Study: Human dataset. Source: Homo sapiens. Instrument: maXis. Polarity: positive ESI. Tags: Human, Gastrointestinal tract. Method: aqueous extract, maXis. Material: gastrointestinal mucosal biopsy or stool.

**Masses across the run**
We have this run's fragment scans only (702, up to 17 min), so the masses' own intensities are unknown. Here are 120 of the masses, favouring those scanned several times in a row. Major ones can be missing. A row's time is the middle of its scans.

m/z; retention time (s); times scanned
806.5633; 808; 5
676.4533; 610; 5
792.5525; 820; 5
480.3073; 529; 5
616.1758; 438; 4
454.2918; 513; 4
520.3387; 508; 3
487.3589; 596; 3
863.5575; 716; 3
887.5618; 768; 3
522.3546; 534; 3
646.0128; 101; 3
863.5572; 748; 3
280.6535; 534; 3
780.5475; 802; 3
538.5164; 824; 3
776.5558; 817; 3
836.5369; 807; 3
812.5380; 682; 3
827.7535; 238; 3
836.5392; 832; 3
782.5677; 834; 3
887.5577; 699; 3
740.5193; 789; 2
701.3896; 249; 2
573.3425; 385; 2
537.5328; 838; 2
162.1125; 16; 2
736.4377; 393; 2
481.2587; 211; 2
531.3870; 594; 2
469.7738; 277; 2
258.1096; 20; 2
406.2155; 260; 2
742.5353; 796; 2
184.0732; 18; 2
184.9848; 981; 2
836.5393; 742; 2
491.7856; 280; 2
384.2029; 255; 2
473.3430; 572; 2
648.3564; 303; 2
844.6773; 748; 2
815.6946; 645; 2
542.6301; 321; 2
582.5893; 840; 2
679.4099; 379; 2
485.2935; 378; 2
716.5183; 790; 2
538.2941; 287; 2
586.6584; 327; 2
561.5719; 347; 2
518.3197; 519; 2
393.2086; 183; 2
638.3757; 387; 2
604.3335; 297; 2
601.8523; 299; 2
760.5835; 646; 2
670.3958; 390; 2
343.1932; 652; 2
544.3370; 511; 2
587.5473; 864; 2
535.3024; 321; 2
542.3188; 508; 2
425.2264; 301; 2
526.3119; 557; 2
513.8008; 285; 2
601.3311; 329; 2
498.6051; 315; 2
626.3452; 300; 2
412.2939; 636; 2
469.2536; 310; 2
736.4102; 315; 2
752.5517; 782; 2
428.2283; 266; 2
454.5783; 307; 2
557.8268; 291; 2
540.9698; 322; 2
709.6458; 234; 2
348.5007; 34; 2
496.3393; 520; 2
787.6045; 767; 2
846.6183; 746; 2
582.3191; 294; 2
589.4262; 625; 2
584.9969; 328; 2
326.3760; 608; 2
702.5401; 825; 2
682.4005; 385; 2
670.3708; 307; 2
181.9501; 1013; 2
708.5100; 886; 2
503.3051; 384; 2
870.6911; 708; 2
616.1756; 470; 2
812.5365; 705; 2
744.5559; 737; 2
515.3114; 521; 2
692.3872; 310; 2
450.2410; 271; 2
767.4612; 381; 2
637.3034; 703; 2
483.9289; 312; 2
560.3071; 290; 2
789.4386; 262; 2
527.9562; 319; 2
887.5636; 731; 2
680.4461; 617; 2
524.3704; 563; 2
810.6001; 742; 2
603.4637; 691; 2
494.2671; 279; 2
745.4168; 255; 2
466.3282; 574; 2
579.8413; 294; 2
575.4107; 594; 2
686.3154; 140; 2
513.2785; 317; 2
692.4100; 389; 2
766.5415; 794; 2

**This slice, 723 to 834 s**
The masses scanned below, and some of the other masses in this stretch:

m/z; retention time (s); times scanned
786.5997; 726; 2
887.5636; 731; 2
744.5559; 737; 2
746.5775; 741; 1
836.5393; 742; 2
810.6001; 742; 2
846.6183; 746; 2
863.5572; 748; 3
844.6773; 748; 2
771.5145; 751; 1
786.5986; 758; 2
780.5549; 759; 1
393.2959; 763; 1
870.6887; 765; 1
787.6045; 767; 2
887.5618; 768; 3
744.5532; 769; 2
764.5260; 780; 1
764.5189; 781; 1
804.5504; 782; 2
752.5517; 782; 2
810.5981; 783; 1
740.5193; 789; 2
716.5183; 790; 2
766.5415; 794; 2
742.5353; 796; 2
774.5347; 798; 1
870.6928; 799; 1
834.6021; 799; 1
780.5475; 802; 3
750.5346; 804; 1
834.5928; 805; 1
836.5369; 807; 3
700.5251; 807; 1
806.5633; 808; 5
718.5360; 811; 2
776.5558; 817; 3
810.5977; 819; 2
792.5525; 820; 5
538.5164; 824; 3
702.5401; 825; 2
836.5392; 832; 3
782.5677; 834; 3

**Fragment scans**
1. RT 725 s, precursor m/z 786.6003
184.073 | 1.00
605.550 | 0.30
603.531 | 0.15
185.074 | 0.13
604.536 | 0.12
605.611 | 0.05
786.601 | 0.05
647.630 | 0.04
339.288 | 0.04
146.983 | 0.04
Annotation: Ion formula C44H85NO8P+; adduct and structure open. (p = 0.98). Class: Glycerophospholipids.
Peak formulas, by exact mass: 146.983: C4H4O4P+ | 184.073: C5H15NO4P+ | 339.288: C21H39O3+ | 603.531: C39H71O4+ | 604.536: C35H75NO4P+ | 605.550: C39H73O4+ | 647.630: C43H83O3+ | 786.601: precursor

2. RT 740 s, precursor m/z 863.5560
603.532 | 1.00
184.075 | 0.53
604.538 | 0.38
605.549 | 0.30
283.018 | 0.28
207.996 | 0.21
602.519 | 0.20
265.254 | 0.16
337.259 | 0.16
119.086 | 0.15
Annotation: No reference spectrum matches. Formula: undetermined. By mass alone: 119.086 C9H11+.

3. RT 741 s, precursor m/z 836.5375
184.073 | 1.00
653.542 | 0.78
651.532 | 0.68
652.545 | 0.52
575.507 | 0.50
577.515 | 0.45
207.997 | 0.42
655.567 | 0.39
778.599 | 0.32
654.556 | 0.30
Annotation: Tentatively the lipid PS 40:6 (C46H78NO10P, [M+H]+). A better scan would help confirm this. (p = 0.69).
Peak formulas, by exact mass: 184.073: C5H15NO4P+ | 577.515: C37H69O4+ | 655.567: C43H75O4+

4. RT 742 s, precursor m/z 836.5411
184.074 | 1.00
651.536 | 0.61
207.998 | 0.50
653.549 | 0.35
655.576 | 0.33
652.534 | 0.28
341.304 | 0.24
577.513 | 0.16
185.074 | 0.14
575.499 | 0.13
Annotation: Level 3: PS 40:6 | C46H78NO10P | [M+H]+.
Peak formulas, by exact mass: 341.304: C21H41O3+ | 575.499: C37H67O4+ | 653.549: C43H73O4+

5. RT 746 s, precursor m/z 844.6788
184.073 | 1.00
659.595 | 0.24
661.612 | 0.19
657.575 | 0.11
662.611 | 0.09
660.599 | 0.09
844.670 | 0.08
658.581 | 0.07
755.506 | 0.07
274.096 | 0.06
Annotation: [M+H]+ of PC 40:1, C48H94NO8P (rule-based lipid annotation).
Peak formulas, by exact mass: 184.073: C5H15NO4P+ | 659.595: C43H79O4+ | 661.612: C43H81O4+ | 844.670: precursor

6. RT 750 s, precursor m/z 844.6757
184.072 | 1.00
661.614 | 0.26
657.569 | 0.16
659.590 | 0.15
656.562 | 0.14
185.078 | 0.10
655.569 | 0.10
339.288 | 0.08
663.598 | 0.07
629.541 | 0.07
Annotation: Level 3: PC 40:1 | C48H94NO8P | [M+H]+. Sum composition; the individual chains are not resolved.
Peak formulas, by exact mass: 184.072: C5H15NO4P+ | 339.288: C21H39O3+ | 659.590: C43H79O4+ | 661.614: C43H81O4+

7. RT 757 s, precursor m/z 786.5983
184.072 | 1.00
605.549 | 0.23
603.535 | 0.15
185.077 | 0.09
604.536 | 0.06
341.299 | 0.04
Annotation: Lipid: PC 36:2 (C44H84NO8P, [M+H]+).
Peak formulas, by exact mass: 184.072: C5H15NO4P+ | 603.535: C39H71O4+ | 605.549: C39H73O4+

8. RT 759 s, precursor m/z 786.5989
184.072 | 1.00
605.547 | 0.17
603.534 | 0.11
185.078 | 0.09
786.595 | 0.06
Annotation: PC 36:2, C44H84NO8P, [M+H]+; phosphatidylcholine by its class-specific fragments.
Peak formulas, by exact mass: 184.072: C5H15NO4P+ | 603.534: C39H71O4+ | 605.547: C39H73O4+ | 786.595: precursor

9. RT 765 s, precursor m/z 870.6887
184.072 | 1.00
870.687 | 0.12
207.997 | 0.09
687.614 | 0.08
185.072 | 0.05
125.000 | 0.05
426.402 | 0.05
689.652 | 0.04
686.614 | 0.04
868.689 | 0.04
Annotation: PC 42:2, C50H96NO8P, [M+H]+; phosphatidylcholine by its class-specific fragments.
Peak formulas, by exact mass: 125.000: C2H6O4P+ | 184.072: C5H15NO4P+ | 686.614: C41H85NO4P+ | 870.687: precursor

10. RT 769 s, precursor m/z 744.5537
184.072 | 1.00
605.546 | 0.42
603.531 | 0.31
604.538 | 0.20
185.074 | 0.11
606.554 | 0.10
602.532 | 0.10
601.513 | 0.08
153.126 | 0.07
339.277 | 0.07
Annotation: Ion formula C41H79NO8P+; adduct and structure open. (p = 0.97).
Peak formulas, by exact mass: 153.126: C10H17O+ | 184.072: C5H15NO4P+ | 603.531: C39H71O4+ | 604.538: C35H75NO4P+

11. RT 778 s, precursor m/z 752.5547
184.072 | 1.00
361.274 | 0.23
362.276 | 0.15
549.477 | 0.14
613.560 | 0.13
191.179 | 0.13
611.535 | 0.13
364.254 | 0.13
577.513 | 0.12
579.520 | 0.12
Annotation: Ion formula probably C43H79NO7P+. (p = 0.75).
Peak formulas, by exact mass: 184.072: C5H15NO4P+ | 191.179: C14H23+ | 361.274: C23H37O3+ | 611.535: C41H71O3+

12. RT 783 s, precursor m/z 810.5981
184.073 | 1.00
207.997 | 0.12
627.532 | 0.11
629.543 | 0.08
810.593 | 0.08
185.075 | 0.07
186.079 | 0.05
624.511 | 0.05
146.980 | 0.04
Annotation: Likely formula C46H84NO8P ([M+H]+, ion C46H85NO8P+). (p = 0.93).
Peak formulas, by exact mass: 184.073: C5H15NO4P+ | 624.511: C37H71NO4P+ | 627.532: C41H71O4+ | 810.593: precursor

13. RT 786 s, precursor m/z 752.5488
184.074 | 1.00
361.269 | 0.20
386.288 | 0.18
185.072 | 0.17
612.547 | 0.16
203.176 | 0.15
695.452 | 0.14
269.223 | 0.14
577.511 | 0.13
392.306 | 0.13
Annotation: Ion formula probably C41H80NNaO7P+. Another ion of the same compound would help confirm this. (p = 0.58).
Peak formulas, by exact mass: 361.269: C21H38NaO3+

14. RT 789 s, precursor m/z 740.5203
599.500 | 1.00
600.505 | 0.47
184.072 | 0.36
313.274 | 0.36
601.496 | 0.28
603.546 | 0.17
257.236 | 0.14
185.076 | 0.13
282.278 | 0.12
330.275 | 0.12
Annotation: Ion formula C41H75NO8P+; adduct and structure open. (p = 0.99).
Peak formulas, by exact mass: 184.072: C5H15NO4P+ | 282.278: C18H36NO+ | 313.274: C19H37O3+ | 599.500: C39H67O4+ | 601.496: C35H70O5P+

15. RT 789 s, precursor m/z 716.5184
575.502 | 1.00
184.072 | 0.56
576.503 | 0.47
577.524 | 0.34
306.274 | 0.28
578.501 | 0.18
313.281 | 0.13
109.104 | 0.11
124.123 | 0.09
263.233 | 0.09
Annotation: Ion formula C39H75NO8P+; adduct and structure open. (p = 0.99).
Peak formulas, by exact mass: 184.072: C5H15NO4P+ | 575.502: C37H67O4+

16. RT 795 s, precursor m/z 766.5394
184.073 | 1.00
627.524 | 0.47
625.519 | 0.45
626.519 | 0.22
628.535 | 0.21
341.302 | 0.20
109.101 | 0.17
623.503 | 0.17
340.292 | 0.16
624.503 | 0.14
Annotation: Ion formula C43H77NO8P+; adduct and structure open. (p = 0.94). Class: Glycerophospholipids.
Peak formulas, by exact mass: 109.101: C8H13+ | 184.073: C5H15NO4P+ | 341.302: C21H41O3+ | 625.519: C41H69O4+

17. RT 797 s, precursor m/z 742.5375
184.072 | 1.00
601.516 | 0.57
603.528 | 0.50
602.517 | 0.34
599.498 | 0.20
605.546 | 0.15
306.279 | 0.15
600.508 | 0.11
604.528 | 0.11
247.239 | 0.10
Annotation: Ion formula C41H77NO8P+; adduct and structure open. (p = 0.99).
Peak formulas, by exact mass: 184.072: C5H15NO4P+ | 306.279: C20H36NO+ | 600.508: C35H71NO4P+ | 601.516: C39H69O4+ | 604.528: C38H70NO4+ | 605.546: C39H73O4+

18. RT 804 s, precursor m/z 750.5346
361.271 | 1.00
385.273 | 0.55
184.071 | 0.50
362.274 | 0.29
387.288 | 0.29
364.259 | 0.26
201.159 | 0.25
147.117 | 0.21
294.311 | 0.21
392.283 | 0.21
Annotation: Ion formula C43H77NO7P+; adduct and structure open. A better scan would help confirm this. (p = 0.95).
Peak formulas, by exact mass: 147.117: C11H15+ | 361.271: C23H37O3+ | 364.259: C18H39NO4P+ | 387.288: C25H39O3+

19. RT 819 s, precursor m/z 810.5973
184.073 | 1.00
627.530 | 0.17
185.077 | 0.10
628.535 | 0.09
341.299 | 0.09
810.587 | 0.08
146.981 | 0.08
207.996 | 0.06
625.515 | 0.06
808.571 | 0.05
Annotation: Likely formula C46H84NO8P ([M+H]+, ion C46H85NO8P+). (p = 0.93).
Peak formulas, by exact mass: 184.073: C5H15NO4P+

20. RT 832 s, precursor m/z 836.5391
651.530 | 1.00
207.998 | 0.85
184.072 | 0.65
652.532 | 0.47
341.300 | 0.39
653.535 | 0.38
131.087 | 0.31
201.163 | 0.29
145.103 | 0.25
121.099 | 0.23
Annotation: PS 40:6, C46H78NO10P, [M+H]+; phosphatidylserine by its class-specific fragments. Sum composition; the individual chains are not resolved.
Peak formulas, by exact mass: 201.163: C15H21+ | 207.998: C5H7NO6P+

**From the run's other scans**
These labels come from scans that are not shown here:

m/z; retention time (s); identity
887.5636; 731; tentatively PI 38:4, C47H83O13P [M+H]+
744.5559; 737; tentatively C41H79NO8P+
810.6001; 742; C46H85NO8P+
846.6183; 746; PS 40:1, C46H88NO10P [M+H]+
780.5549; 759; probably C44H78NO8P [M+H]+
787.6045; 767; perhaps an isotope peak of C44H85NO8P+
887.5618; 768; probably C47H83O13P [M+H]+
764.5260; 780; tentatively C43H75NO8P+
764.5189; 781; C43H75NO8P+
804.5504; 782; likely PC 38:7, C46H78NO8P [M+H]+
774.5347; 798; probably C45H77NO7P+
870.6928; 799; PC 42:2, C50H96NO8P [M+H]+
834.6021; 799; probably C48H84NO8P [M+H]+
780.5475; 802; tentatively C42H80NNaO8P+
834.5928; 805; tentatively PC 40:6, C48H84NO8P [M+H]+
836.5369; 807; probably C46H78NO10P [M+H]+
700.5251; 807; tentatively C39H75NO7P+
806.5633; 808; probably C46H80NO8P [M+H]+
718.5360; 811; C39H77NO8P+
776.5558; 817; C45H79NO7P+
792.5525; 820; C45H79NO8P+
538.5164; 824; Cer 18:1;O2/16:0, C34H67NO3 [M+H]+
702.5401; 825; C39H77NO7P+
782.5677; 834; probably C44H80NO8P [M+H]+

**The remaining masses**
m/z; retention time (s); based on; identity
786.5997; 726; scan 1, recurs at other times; C44H85NO8P+ (perhaps background, or a peak's tail)
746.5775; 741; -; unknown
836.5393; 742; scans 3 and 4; PS 40:6, C46H78NO10P [M+H]+
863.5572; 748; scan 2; unknown
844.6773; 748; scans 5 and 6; PC 40:1, C48H94NO8P [M+H]+
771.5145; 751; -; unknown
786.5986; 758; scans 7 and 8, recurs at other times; PC 36:2, C44H84NO8P [M+H]+ (perhaps background, or a peak's tail)
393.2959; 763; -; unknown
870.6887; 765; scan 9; PC 42:2, C50H96NO8P [M+H]+
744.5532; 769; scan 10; C41H79NO8P+
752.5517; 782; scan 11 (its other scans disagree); tentatively C43H79NO7P+
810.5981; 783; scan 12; probably C46H84NO8P [M+H]+
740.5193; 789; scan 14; C41H75NO8P+
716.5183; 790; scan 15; C39H75NO8P+
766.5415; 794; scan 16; C43H77NO8P+
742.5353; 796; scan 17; C41H77NO8P+
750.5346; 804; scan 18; probably C43H77NO7P+
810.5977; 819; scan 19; probably C46H84NO8P [M+H]+
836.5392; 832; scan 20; PS 40:6, C46H78NO10P [M+H]+